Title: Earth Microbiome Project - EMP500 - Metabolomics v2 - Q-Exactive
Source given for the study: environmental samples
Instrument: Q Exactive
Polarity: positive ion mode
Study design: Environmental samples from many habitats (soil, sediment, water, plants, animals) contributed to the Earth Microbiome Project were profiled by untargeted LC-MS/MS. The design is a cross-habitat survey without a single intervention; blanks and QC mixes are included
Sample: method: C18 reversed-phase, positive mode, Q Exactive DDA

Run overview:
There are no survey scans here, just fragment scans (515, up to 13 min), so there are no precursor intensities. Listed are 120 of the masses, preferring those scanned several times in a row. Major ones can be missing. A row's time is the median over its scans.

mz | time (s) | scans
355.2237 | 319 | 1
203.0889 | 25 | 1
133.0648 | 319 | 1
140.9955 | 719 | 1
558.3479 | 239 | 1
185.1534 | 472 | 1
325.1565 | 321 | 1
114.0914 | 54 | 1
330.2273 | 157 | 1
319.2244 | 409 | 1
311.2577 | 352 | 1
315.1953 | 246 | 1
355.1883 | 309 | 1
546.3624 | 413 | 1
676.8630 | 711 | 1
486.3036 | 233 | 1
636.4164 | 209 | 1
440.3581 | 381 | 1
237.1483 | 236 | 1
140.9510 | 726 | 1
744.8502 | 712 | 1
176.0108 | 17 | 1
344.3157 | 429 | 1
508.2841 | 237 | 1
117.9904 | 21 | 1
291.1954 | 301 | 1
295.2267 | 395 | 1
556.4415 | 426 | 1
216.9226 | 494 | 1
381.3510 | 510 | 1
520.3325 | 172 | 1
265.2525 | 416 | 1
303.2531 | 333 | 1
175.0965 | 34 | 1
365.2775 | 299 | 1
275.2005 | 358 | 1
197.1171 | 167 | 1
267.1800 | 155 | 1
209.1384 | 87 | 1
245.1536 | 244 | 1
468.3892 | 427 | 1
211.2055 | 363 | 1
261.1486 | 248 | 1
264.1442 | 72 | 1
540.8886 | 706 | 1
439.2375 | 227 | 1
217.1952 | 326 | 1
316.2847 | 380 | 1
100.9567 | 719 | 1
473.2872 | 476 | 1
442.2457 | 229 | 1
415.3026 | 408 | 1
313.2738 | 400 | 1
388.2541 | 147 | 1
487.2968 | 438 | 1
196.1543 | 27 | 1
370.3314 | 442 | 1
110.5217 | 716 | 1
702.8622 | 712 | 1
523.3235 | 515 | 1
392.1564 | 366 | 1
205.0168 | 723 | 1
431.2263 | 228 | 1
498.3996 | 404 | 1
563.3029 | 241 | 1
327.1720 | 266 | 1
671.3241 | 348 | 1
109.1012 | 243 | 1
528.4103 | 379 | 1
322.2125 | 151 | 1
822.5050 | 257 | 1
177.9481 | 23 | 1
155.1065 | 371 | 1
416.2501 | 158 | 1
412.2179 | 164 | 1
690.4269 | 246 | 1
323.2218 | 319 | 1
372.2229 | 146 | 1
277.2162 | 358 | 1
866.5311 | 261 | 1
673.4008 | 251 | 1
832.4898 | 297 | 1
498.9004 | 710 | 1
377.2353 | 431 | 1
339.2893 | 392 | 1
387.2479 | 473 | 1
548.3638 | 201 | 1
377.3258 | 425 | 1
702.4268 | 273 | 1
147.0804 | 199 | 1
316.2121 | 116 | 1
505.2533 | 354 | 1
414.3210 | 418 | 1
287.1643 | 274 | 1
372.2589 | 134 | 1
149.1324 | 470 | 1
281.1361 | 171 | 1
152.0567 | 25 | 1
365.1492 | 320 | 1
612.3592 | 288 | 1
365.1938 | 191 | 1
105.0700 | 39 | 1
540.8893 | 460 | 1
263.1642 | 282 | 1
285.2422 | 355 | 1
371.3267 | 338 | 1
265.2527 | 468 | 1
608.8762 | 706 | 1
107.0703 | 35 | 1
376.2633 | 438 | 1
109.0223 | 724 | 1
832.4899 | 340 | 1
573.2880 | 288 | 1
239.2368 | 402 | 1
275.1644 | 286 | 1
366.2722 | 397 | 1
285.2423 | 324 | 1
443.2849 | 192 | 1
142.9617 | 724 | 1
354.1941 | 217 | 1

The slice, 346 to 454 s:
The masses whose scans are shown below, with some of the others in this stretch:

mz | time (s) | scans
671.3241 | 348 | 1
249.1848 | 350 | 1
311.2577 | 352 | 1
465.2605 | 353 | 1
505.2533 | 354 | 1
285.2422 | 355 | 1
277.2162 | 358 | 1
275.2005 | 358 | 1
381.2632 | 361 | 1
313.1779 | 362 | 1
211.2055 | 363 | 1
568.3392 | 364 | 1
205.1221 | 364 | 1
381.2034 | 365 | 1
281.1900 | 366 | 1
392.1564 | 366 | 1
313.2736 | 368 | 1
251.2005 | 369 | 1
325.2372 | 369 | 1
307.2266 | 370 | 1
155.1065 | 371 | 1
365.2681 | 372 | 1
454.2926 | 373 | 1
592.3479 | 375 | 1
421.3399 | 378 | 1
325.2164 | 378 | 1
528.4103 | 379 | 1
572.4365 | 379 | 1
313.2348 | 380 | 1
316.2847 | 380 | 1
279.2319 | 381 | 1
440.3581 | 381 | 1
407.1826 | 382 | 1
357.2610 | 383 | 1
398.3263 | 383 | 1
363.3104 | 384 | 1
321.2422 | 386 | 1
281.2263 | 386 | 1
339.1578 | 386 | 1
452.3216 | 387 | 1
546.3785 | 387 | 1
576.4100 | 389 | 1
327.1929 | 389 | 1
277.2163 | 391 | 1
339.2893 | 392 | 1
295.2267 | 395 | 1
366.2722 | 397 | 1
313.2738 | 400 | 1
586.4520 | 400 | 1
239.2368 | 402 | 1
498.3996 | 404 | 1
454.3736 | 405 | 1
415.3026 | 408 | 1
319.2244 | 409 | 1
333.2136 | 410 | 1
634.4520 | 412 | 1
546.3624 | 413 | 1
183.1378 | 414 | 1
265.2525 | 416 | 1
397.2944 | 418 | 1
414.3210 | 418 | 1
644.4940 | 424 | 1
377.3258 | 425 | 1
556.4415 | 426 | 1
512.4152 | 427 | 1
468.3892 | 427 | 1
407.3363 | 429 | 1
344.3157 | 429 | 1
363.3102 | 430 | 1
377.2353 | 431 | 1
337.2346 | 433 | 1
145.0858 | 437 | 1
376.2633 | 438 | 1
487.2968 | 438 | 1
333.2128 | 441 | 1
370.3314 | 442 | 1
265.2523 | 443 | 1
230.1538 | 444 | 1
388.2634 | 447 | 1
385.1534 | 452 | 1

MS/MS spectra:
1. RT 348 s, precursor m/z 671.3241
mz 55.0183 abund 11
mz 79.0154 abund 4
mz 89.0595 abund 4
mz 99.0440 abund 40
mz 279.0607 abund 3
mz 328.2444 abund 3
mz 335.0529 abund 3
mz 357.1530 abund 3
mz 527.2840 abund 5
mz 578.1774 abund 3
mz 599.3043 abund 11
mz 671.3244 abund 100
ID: By mass alone: 99.0440 C5H7O2+, 89.0595 C4H9O2+, 55.0183 C3H3O+.

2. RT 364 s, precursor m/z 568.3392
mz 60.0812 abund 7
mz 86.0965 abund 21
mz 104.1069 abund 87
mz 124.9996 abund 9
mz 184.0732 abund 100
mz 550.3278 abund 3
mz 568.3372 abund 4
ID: Fragments are those of a lysophosphatidylcholine. Mass fits LPC 22:6, C30H50NO7P, as [M+H]+.
Peak formulas, by exact mass:
- 60.0812 C3H10N+
- 86.0965 C5H12N+
- 104.1069 C5H14NO+
- 124.9996 C2H6O4P+
- 184.0732 C5H15NO4P+
- 568.3372 C30H51NO7P+ precursor

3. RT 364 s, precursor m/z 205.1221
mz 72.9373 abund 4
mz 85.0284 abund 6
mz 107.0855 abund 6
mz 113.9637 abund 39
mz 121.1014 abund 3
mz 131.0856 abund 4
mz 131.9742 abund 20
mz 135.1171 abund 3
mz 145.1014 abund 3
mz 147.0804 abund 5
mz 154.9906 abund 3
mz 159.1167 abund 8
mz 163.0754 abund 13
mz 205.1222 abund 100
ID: Composition C13H17O2+; not identified further.

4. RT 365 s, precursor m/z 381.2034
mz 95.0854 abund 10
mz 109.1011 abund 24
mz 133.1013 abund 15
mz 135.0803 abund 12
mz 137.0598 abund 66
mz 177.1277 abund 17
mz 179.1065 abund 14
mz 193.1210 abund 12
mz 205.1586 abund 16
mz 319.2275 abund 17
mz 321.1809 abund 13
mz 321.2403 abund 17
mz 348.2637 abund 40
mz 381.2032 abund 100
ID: Tentative composition C22H30NaO4+. This scan alone may not settle the call.
Peak formulas, by exact mass:
- 95.0854 C7H11+
- 109.1011 C8H13+
- 133.1013 C10H13+
- 135.0803 C9H11O+
- 137.0598 C8H9O2+
- 177.1277 C12H17O+
- 179.1065 C11H15O2+
- 205.1586 C14H21O+
- 381.2032 C22H30NaO4+ precursor
Candidates for C22H30O4 [M+Na]+, with the chance of each:
- CC(=O)OC1(C(C)=O)CCC2C3CCC4=CC(=O)CCC4C3CCC21C (20%)
- C=C1C(=O)OC2C=C(C)CCC=C(C)C(OC(C)=O)CC=C(C)CCC12 (8%)
- other (72%)

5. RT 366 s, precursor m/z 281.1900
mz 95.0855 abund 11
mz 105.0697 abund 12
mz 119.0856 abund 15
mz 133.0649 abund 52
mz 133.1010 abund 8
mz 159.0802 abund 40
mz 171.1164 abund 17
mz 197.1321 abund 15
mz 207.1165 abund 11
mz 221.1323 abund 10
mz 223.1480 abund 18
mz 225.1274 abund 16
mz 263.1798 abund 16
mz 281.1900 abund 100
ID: Composition C20H25O+; not identified further.
Peak formulas, by exact mass:
- 95.0855 C7H11+
- 105.0697 C8H9+
- 119.0856 C9H11+
- 133.0649 C9H9O+
- 133.1010 C10H13+
- 159.0802 C11H11O+
- 171.1164 C13H15+
- 197.1321 C15H17+ loss of C5H8O
- 207.1165 C16H15+ loss of C4H10O
- 221.1323 C17H17+ loss of C3H8O
- 223.1480 C17H19+ loss of C3H6O
- 225.1274 C16H17O+ loss of C4H8
- 263.1798 C20H23+ loss of H2O
- 281.1900 C20H25O+ precursor

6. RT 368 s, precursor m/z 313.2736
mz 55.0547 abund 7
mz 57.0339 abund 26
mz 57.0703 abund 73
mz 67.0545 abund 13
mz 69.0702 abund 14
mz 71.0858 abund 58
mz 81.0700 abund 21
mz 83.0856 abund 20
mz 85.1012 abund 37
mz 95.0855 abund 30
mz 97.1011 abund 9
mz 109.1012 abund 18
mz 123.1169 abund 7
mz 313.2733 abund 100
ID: Composition C19H37O3+; not identified further.
Peak formulas, by exact mass:
- 55.0547 C4H7+
- 57.0339 C3H5O+
- 57.0703 C4H9+
- 67.0545 C5H7+
- 69.0702 C5H9+
- 71.0858 C5H11+
- 81.0700 C6H9+
- 83.0856 C6H11+
- 85.1012 C6H13+
- 95.0855 C7H11+
- 97.1011 C7H13+
- 109.1012 C8H13+
- 123.1169 C9H15+
- 313.2733 C19H37O3+ precursor

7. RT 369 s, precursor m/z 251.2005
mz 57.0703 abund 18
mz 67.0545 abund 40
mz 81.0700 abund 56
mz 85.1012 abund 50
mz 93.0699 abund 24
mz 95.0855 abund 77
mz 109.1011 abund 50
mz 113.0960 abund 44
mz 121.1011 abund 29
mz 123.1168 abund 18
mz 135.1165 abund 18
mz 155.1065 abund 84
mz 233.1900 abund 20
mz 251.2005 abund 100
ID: Composition C16H27O2+; not identified further.
Peak formulas, by exact mass:
- 57.0703 C4H9+
- 67.0545 C5H7+
- 81.0700 C6H9+
- 85.1012 C6H13+
- 93.0699 C7H9+
- 95.0855 C7H11+
- 109.1011 C8H13+
- 113.0960 C7H13O+
- 121.1011 C9H13+
- 123.1168 C9H15+
- 135.1165 C10H15+
- 155.1065 C9H15O2+ loss of C7H12
- 233.1900 C16H25O+ loss of H2O
- 251.2005 C16H27O2+ precursor

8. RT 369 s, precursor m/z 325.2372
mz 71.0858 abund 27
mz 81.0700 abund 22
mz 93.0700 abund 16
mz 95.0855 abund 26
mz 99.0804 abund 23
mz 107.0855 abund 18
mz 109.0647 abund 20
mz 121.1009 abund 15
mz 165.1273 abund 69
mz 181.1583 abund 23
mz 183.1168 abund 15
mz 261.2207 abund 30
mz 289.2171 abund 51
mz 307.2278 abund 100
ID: Ion C19H33O4+, likely [M+H]+ of C19H32O4; structure open.
Peak formulas, by exact mass:
- 71.0858 C5H11+
- 81.0700 C6H9+
- 93.0700 C7H9+
- 95.0855 C7H11+
- 99.0804 C6H11O+
- 107.0855 C8H11+
- 109.0647 C7H9O+
- 121.1009 C9H13+
- 165.1273 C11H17O+
- 181.1583 C12H21O+
- 261.2207 C18H29O+ loss of CH2O2 + H2O

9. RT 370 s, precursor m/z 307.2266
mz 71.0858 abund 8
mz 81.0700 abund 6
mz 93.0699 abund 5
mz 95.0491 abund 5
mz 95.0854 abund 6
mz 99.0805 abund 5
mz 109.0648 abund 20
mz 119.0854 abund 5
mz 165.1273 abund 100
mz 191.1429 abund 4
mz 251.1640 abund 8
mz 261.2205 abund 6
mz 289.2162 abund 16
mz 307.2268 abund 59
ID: Comes out with scan 8, and the two masses fit one molecule, C19H32O4, as [M+H]+ there and [M+H-H2O]+ here. So this ion is probably C19H31O3+.
Peak formulas, by exact mass:
- 71.0858 C5H11+
- 81.0700 C6H9+
- 93.0699 C7H9+
- 95.0491 C6H7O+
- 95.0854 C7H11+
- 99.0805 C6H11O+
- 109.0648 C7H9O+
- 119.0854 C9H11+
- 165.1273 C11H17O+
- 191.1429 C13H19O+
- 251.1640 C15H23O3+ loss of C4H8
- 261.2205 C18H29O+ loss of CH2O2
- 289.2162 C19H29O2+ loss of H2O
- 307.2268 C19H31O3+ precursor

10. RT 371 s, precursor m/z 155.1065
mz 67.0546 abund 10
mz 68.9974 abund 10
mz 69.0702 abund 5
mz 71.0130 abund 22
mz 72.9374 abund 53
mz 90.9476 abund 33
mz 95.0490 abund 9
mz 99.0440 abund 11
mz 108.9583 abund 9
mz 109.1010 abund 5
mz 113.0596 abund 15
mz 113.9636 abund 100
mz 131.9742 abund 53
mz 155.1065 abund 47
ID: Ion C9H15O2+, likely [M+H]+ of C9H14O2; structure open. Some main peaks are unassigned, so the spectrum may be mixed.

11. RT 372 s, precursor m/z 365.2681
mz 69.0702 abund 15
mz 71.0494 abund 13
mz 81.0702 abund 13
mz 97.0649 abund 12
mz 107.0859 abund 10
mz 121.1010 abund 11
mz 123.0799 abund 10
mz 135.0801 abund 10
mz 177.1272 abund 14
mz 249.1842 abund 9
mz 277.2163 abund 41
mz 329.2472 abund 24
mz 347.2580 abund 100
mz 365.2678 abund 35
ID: Composition C22H37O4+; not identified further.
Peak formulas, by exact mass:
- 69.0702 C5H9+
- 71.0494 C4H7O+
- 81.0702 C6H9+
- 97.0649 C6H9O+
- 107.0859 C8H11+
- 121.1010 C9H13+
- 123.0799 C8H11O+
- 135.0801 C9H11O+
- 177.1272 C12H17O+
- 249.1842 C16H25O2+
- 277.2163 C18H29O2+ loss of C4H8O2
- 329.2472 C22H33O2+ loss of 2 H2O
- 347.2580 C22H35O3+ loss of H2O
- 365.2678 C22H37O4+ precursor

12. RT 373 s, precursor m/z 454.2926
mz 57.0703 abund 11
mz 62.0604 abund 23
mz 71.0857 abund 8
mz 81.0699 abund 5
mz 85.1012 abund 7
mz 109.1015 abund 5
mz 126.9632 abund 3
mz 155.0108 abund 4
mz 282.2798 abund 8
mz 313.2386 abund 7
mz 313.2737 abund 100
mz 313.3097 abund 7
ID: Lipid: LPE 16:0 (C21H44NO7P, [M+H]+).
Peak formulas, by exact mass:
- 57.0703 C4H9+
- 62.0604 C2H8NO+
- 71.0857 C5H11+
- 81.0699 C6H9+
- 85.1012 C6H13+
- 109.1015 C8H13+
- 155.0108 C3H8O5P+
- 282.2798 C18H36NO+
- 313.2737 C19H37O3+
- 313.3097 C20H41O2+

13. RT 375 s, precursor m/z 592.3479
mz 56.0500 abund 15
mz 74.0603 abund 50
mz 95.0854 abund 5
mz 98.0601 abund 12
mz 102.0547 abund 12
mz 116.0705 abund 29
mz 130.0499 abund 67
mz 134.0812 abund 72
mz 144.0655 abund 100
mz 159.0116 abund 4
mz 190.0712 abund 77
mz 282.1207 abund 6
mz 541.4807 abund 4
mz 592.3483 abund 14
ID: Candidate ion formulas, none certain: C32H50NO9+, score 0.88. Assuming C32H50NO9+: peaks explained: 190.0712 C7H12NO5+, 95.0854 C7H11+.

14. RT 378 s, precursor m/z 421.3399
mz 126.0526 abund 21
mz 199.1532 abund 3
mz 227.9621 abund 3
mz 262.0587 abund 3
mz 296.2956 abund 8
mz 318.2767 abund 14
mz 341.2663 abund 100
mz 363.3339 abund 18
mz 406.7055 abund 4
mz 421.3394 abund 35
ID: Tentative composition C23H46N2NaO3+. This scan alone may not settle the call.

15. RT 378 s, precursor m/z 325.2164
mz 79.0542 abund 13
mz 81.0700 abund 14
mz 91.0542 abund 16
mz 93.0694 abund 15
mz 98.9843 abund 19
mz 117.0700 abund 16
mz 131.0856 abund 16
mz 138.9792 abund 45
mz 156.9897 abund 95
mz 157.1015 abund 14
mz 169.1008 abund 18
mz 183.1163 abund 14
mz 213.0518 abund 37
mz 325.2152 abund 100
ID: Composition C22H29O2+; not identified further.
Peak formulas, by exact mass:
- 79.0542 C6H7+
- 81.0700 C6H9+
- 91.0542 C7H7+
- 93.0694 C7H9+
- 117.0700 C9H9+
- 131.0856 C10H11+
- 157.1015 C12H13+
- 169.1008 C13H13+
- 183.1163 C14H15+
- 325.2152 C22H29O2+ precursor

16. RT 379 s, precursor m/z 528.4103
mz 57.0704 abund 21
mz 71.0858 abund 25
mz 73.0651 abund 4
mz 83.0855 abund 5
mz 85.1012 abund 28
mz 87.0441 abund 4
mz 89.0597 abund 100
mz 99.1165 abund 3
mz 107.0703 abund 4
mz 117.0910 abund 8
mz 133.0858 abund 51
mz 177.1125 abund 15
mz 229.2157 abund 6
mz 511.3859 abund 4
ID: Likely CCCCCCCCCCOCCOCCOCCOCCOCCOCCOCCOCCO or a close isomer (C26H54O9, [M+NH4]+).
Peak formulas, by exact mass:
- 57.0704 C4H9+
- 71.0858 C5H11+
- 73.0651 C4H9O+
- 83.0855 C6H11+
- 85.1012 C6H13+
- 89.0597 C4H9O2+
- 107.0703 C4H11O3+
- 117.0910 C6H13O2+
- 133.0858 C6H13O3+
- 177.1125 C8H17O4+
- 229.2157 C14H29O2+

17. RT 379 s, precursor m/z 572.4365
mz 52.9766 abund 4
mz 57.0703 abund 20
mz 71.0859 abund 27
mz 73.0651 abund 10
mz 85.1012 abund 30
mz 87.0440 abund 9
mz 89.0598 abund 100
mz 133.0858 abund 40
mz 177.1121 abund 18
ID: [M+NH4]+ of C28H58O10; a weak lead is CCCCCCCCCCOCCOCCOCCOCCOCCOCCOCCOCCOCCO or something close to it.
Peak formulas, by exact mass:
- 57.0703 C4H9+
- 71.0859 C5H11+
- 73.0651 C4H9O+
- 85.1012 C6H13+
- 87.0440 C4H7O2+
- 89.0598 C4H9O2+
- 133.0858 C6H13O3+
- 177.1121 C8H17O4+

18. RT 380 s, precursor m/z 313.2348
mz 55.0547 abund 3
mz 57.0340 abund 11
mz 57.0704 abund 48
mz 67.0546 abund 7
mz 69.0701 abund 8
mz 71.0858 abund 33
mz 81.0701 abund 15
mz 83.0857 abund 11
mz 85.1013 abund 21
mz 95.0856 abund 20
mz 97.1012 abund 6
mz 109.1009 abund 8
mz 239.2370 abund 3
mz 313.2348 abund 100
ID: Ion C16H34NaO4+, likely [M+Na]+ of C16H34O4; structure open. Another ion of the same compound would help confirm this.
Peak formulas, by exact mass:
- 55.0547 C4H7+
- 57.0340 C3H5O+
- 57.0704 C4H9+
- 67.0546 C5H7+
- 69.0701 C5H9+
- 71.0858 C5H11+
- 81.0701 C6H9+
- 83.0857 C6H11+
- 85.1013 C6H13+
- 95.0856 C7H11+
- 97.1012 C7H13+
- 109.1009 C8H13+
- 239.2370 C16H31O+
- 313.2348 C16H34NaO4+ precursor

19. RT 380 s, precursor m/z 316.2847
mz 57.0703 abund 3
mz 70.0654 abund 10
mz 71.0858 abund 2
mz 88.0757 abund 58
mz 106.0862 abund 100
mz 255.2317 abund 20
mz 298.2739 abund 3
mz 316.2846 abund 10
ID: Likely N,N-bis(2-hydroxyethyl)tetradecanamide, CCCCCCCCCCCCCC(=O)N(CCO)CCO or a close isomer (C18H37NO3, [M+H]+).
Peak formulas, by exact mass:
- 70.0654 C4H8N+
- 88.0757 C4H10NO+
- 106.0862 C4H12NO2+
- 255.2317 C16H31O2+ loss of C2H7NO
- 316.2846 C18H38NO3+ precursor

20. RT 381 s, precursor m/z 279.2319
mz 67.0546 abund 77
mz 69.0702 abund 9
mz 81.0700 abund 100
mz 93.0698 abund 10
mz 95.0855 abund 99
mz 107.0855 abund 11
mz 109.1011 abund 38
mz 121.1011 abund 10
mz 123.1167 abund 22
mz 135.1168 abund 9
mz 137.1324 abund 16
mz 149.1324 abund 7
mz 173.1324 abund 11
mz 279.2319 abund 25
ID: Composition C18H31O2+; not identified further. Likely class: Fatty Acyls.
Peak formulas, by exact mass:
- 67.0546 C5H7+
- 69.0702 C5H9+
- 81.0700 C6H9+
- 93.0698 C7H9+
- 95.0855 C7H11+
- 107.0855 C8H11+
- 109.1011 C8H13+
- 121.1011 C9H13+
- 123.1167 C9H15+
- 135.1168 C10H15+
- 137.1324 C10H17+
- 149.1324 C11H17+
- 279.2319 C18H31O2+ precursor

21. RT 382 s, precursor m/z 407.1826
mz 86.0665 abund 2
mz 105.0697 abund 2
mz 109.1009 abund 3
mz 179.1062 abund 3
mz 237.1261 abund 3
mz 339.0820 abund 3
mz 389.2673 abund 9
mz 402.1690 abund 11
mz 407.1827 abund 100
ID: By mass alone: 109.1009 C8H13+, 105.0697 C8H9+.

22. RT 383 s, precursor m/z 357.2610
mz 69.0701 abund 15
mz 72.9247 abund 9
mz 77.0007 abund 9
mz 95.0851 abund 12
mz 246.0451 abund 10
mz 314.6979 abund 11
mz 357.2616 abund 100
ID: [M+Na]+ of C18H38O5; a weak lead is 2-[2-[2-(2-decoxyethoxy)ethoxy]ethoxy]ethanol, CCCCCCCCCCOCCOCCOCCOCCO or something close to it. Likely class: Organooxygen compounds. Another ion of the same compound would help confirm this.
Peak formulas, by exact mass:
- 69.0701 C5H9+
- 95.0851 C7H11+
- 357.2616 C18H38NaO5+ precursor

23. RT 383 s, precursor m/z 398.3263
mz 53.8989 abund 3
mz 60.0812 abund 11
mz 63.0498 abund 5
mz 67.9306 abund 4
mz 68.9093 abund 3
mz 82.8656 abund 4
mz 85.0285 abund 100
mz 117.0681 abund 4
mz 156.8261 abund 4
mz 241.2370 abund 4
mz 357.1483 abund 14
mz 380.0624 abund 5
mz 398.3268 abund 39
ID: Tentative composition C23H44NO4+.
Peak formulas, by exact mass:
- 60.0812 C3H10N+
- 85.0285 C4H5O2+
- 398.3268 C23H44NO4+ precursor

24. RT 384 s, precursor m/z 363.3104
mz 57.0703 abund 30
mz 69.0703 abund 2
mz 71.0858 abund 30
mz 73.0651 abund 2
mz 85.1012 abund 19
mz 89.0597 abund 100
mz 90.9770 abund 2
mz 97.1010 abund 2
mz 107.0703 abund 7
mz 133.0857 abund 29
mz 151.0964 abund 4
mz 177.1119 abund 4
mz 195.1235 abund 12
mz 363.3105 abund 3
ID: [M+H]+ of 3,6,9,12-Tetraoxatetracosan-1-ol (C20H42O5); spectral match. CCCCCCCCCCCCOCCOCCOCCOCCO The spectrum does not place double bonds or branches.
Peak formulas, by exact mass:
- 57.0703 C4H9+
- 69.0703 C5H9+
- 71.0858 C5H11+
- 73.0651 C4H9O+
- 85.1012 C6H13+
- 97.1010 C7H13+
- 107.0703 C4H11O3+
- 151.0964 C6H15O4+
- 195.1235 C8H19O5+
- 363.3105 C20H43O5+ precursor

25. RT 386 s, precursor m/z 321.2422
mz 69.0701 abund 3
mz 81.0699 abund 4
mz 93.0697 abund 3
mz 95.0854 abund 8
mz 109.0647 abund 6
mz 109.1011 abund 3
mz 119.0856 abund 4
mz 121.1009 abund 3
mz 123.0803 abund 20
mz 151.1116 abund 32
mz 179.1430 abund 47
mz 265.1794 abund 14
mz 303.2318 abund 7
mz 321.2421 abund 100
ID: Composition C20H33O3+; not identified further.
Peak formulas, by exact mass:
- 69.0701 C5H9+
- 81.0699 C6H9+
- 93.0697 C7H9+
- 95.0854 C7H11+
- 109.0647 C7H9O+
- 109.1011 C8H13+
- 119.0856 C9H11+
- 121.1009 C9H13+
- 123.0803 C8H11O+
- 151.1116 C10H15O+
- 179.1430 C12H19O+
- 265.1794 C16H25O3+ loss of C4H8
- 303.2318 C20H31O2+ loss of H2O
- 321.2421 C20H33O3+ precursor

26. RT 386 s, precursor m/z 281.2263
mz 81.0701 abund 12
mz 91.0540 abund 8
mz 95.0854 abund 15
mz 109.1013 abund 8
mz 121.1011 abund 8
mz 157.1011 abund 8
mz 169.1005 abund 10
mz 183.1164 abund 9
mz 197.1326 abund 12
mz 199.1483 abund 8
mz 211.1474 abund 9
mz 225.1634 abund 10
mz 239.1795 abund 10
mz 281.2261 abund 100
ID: Tentative composition C21H29+.
Peak formulas, by exact mass:
- 81.0701 C6H9+
- 91.0540 C7H7+
- 95.0854 C7H11+
- 109.1013 C8H13+
- 121.1011 C9H13+
- 157.1011 C12H13+
- 169.1005 C13H13+
- 183.1164 C14H15+ loss of C7H14
- 197.1326 C15H17+ loss of C6H12
- 199.1483 C15H19+ loss of C6H10
- 211.1474 C16H19+ loss of C5H10
- 225.1634 C17H21+ loss of C4H8
- 239.1795 C18H23+ loss of C3H6
- 281.2261 C21H29+ precursor

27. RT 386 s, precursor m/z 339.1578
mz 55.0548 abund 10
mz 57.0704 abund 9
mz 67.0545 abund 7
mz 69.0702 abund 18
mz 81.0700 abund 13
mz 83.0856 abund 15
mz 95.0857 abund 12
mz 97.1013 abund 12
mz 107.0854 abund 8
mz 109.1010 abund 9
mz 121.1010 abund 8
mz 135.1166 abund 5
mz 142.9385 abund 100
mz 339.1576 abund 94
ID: By mass alone: 121.1010 C9H13+, 109.1010 C8H13+, 107.0854 C8H11+, 97.1013 C7H13+, 95.0857 C7H11+, 83.0856 C6H11+, 81.0700 C6H9+, 69.0702 C5H9+, 67.0545 C5H7+, 57.0704 C4H9+.

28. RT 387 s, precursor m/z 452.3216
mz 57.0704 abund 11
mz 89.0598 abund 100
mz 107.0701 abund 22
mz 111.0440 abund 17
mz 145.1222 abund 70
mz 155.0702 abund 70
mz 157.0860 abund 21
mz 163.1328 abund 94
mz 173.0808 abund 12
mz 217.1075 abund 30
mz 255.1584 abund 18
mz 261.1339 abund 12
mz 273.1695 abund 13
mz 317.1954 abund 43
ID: [M+NH4]+ of C22H42O8, probably Bis[2-(2-butoxyethoxy)ethyl] hexandioate, CCCCOCCOCCOC(=O)CCCCC(=O)OCCOCCOCCCC.
Peak formulas, by exact mass:
- 57.0704 C4H9+ (piece *CCCC)
- 89.0598 C4H9O2+
- 107.0701 C4H11O3+
- 111.0440 C6H7O2+
- 145.1222 C8H17O2+ (piece *CCOCCOCCCC)
- 155.0702 C8H11O3+
- 157.0860 C8H13O3+
- 163.1328 C8H19O3+ (piece *OCCOCCOCCCC)
- 173.0808 C8H13O4+
- 217.1075 C10H17O5+
Candidates for C22H42O8 [M+NH4]+, with the chance of each:
- Bis[2-(2-butoxyethoxy)ethyl] hexandioate, CCCCOCCOCCOC(=O)CCCCC(=O)OCCOCCOCCCC (70%)
- other (30%)

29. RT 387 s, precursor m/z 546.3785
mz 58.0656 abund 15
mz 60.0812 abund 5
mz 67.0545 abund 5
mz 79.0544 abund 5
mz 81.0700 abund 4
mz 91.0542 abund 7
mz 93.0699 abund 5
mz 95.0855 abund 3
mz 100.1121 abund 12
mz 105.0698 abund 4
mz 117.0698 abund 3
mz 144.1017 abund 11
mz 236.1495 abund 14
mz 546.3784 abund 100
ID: lyso-DGTS or lyso-DGTA betaine lipid; LDGTS 22:6; C32H51NO6; [M+H]+. The chain is known only by its carbons and double bonds.
Peak formulas, by exact mass:
- 58.0656 C3H8N+
- 67.0545 C5H7+
- 79.0544 C6H7+
- 81.0700 C6H9+
- 91.0542 C7H7+
- 93.0699 C7H9+
- 95.0855 C7H11+
- 100.1121 C6H14N+
- 105.0698 C8H9+
- 117.0698 C9H9+
- 144.1017 C7H14NO2+
- 236.1495 C10H22NO5+
- 546.3784 C32H52NO6+ precursor

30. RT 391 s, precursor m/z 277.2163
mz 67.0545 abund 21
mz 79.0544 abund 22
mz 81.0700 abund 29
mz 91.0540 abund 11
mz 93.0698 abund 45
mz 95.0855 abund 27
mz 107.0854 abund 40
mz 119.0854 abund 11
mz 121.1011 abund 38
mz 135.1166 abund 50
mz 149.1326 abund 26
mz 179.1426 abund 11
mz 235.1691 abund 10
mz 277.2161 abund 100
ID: Composition C18H29O2+; not identified further. Possibly formed in the source.
Peak formulas, by exact mass:
- 67.0545 C5H7+
- 79.0544 C6H7+
- 81.0700 C6H9+
- 91.0540 C7H7+
- 93.0698 C7H9+
- 95.0855 C7H11+
- 107.0854 C8H11+
- 119.0854 C9H11+
- 121.1011 C9H13+
- 135.1166 C10H15+
- 149.1326 C11H17+
- 179.1426 C12H19O+ loss of C6H10O
- 235.1691 C15H23O2+ loss of C3H6
- 277.2161 C18H29O2+ precursor

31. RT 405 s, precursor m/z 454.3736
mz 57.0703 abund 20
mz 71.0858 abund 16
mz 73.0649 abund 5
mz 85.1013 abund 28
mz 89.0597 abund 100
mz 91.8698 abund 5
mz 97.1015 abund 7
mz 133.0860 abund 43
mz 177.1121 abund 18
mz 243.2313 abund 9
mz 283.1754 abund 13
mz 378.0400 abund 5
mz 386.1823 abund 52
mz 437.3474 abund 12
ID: [M+NH4]+ of C23H48O7; a weak lead is CCCCCCCCCCCOCCOCCOCCOCCOCCOCCO or something close to it.
Peak formulas, by exact mass:
- 57.0703 C4H9+
- 71.0858 C5H11+
- 73.0649 C4H9O+
- 85.1013 C6H13+
- 89.0597 C4H9O2+
- 97.1015 C7H13+
- 133.0860 C6H13O3+
- 177.1121 C8H17O4+
- 243.2313 C15H31O2+
- 283.1754 C12H27O7+
- 437.3474 C23H49O7+ loss of NH3

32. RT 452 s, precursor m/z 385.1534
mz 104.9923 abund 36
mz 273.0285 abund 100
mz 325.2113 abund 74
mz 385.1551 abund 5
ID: Composition C20H27NaO4P+; not identified further. Another ion of the same compound would help confirm this.

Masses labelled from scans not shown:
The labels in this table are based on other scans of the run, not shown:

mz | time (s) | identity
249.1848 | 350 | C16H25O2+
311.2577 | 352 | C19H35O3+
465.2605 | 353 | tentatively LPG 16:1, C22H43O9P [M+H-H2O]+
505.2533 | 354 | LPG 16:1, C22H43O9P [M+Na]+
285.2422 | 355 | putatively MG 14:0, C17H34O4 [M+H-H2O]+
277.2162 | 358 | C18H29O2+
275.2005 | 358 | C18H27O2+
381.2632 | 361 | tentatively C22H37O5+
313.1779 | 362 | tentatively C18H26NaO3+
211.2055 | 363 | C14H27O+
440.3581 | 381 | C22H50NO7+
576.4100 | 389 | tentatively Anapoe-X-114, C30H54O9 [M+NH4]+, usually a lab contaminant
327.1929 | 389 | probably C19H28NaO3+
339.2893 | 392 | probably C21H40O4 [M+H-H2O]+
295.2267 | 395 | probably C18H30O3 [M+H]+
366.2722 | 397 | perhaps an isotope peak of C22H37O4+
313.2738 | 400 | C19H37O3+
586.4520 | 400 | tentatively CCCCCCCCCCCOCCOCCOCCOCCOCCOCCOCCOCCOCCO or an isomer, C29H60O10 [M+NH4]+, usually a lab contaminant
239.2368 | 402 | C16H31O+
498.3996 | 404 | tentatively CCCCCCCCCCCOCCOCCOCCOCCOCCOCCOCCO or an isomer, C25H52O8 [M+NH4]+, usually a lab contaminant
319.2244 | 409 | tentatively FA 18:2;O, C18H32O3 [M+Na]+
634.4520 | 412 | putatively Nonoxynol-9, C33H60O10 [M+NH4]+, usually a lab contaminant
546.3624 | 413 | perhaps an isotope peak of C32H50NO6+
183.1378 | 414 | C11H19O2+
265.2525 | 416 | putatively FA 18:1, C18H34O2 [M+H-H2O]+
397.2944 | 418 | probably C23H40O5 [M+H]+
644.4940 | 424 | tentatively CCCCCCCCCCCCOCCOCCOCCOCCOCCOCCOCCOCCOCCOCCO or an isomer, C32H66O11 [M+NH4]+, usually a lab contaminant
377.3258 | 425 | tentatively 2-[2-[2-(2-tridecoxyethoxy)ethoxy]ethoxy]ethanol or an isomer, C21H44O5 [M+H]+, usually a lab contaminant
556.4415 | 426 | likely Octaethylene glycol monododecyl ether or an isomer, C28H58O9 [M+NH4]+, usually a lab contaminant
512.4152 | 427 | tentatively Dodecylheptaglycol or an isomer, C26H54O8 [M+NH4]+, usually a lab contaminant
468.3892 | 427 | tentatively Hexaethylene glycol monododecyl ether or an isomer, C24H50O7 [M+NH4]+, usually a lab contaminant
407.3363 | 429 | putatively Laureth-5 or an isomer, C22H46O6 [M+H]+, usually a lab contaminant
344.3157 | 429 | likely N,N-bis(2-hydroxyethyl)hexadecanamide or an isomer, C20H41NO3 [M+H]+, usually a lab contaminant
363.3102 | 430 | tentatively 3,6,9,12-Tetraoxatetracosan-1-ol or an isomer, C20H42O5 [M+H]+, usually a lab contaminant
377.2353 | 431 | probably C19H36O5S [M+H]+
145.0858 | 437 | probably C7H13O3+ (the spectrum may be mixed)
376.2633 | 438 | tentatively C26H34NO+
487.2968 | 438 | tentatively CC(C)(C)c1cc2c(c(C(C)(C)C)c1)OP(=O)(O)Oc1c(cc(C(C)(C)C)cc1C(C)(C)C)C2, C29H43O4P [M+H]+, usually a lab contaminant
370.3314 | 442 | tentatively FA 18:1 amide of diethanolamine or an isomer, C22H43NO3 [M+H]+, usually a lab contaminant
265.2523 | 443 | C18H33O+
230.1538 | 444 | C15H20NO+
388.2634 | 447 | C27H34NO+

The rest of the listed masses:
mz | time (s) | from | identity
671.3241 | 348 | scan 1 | no label
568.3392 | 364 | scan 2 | LPC 22:6, C30H50NO7P [M+H]+
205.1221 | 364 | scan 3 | probably C13H17O2+
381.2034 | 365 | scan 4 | tentatively C22H30NaO4+
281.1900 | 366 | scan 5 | C20H25O+
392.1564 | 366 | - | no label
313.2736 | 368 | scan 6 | C19H37O3+
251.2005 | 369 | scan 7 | C16H27O2+
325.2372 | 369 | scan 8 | probably C19H32O4 [M+H]+
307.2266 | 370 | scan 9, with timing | probably [M+H-H2O]+ of the molecule that gives 325.2372 (C19H32O4)
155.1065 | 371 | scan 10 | probably C9H14O2 [M+H]+ (the spectrum may be mixed)
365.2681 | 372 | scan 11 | C22H37O4+
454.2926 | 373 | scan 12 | LPE 16:0, C21H44NO7P [M+H]+
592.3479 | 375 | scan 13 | no label
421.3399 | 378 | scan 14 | tentatively C23H46N2NaO3+
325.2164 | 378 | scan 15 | C22H29O2+
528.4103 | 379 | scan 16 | likely CCCCCCCCCCOCCOCCOCCOCCOCCOCCOCCOCCO or an isomer, C26H54O9 [M+NH4]+, usually a lab contaminant
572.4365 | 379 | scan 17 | tentatively CCCCCCCCCCOCCOCCOCCOCCOCCOCCOCCOCCOCCO or an isomer, C28H58O10 [M+NH4]+, usually a lab contaminant
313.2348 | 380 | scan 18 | probably C16H34O4 [M+Na]+
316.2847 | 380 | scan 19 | likely N,N-bis(2-hydroxyethyl)tetradecanamide or an isomer, C18H37NO3 [M+H]+, usually a lab contaminant
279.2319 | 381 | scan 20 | C18H31O2+
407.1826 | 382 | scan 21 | no label
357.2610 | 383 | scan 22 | tentatively 2-[2-[2-(2-decoxyethoxy)ethoxy]ethoxy]ethanol or an isomer, C18H38O5 [M+Na]+, usually a lab contaminant
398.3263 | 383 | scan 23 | tentatively C23H44NO4+
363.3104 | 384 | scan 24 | putatively 3,6,9,12-Tetraoxatetracosan-1-ol or an isomer, C20H42O5 [M+H]+, usually a lab contaminant
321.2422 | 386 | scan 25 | C20H33O3+
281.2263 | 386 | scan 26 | tentatively C21H29+
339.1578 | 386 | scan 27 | no label
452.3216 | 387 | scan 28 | likely Bis[2-(2-butoxyethoxy)ethyl] hexandioate, C22H42O8 [M+NH4]+, usually a lab contaminant
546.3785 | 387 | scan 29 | LDGTS 22:6, C32H51NO6 [M+H]+
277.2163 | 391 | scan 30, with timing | probably [M+H-H2O]+ of the molecule that gives 295.2267 (C18H30O3)
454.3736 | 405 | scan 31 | tentatively CCCCCCCCCCCOCCOCCOCCOCCOCCOCCO or an isomer, C23H48O7 [M+NH4]+, usually a lab contaminant
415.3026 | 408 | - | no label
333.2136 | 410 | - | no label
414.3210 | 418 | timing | probably [M+NH4]+ of the molecule that gives 397.2944 (C23H40O5)
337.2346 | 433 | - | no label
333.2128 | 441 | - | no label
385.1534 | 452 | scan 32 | probably C20H27NaO4P+

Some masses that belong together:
- At 369 s, 2 masses probably come from one molecule, C19H32O4: 325.2372 [M+H]+ and 307.2266 [M+H-H2O]+.
- At 395 s, 2 masses probably come from one molecule, C18H30O3: 295.2267 [M+H]+ and 277.2163 [M+H-H2O]+.
- At 418 s, 2 masses probably come from one molecule, C23H40O5: 397.2944 [M+H]+ and 414.3210 [M+NH4]+.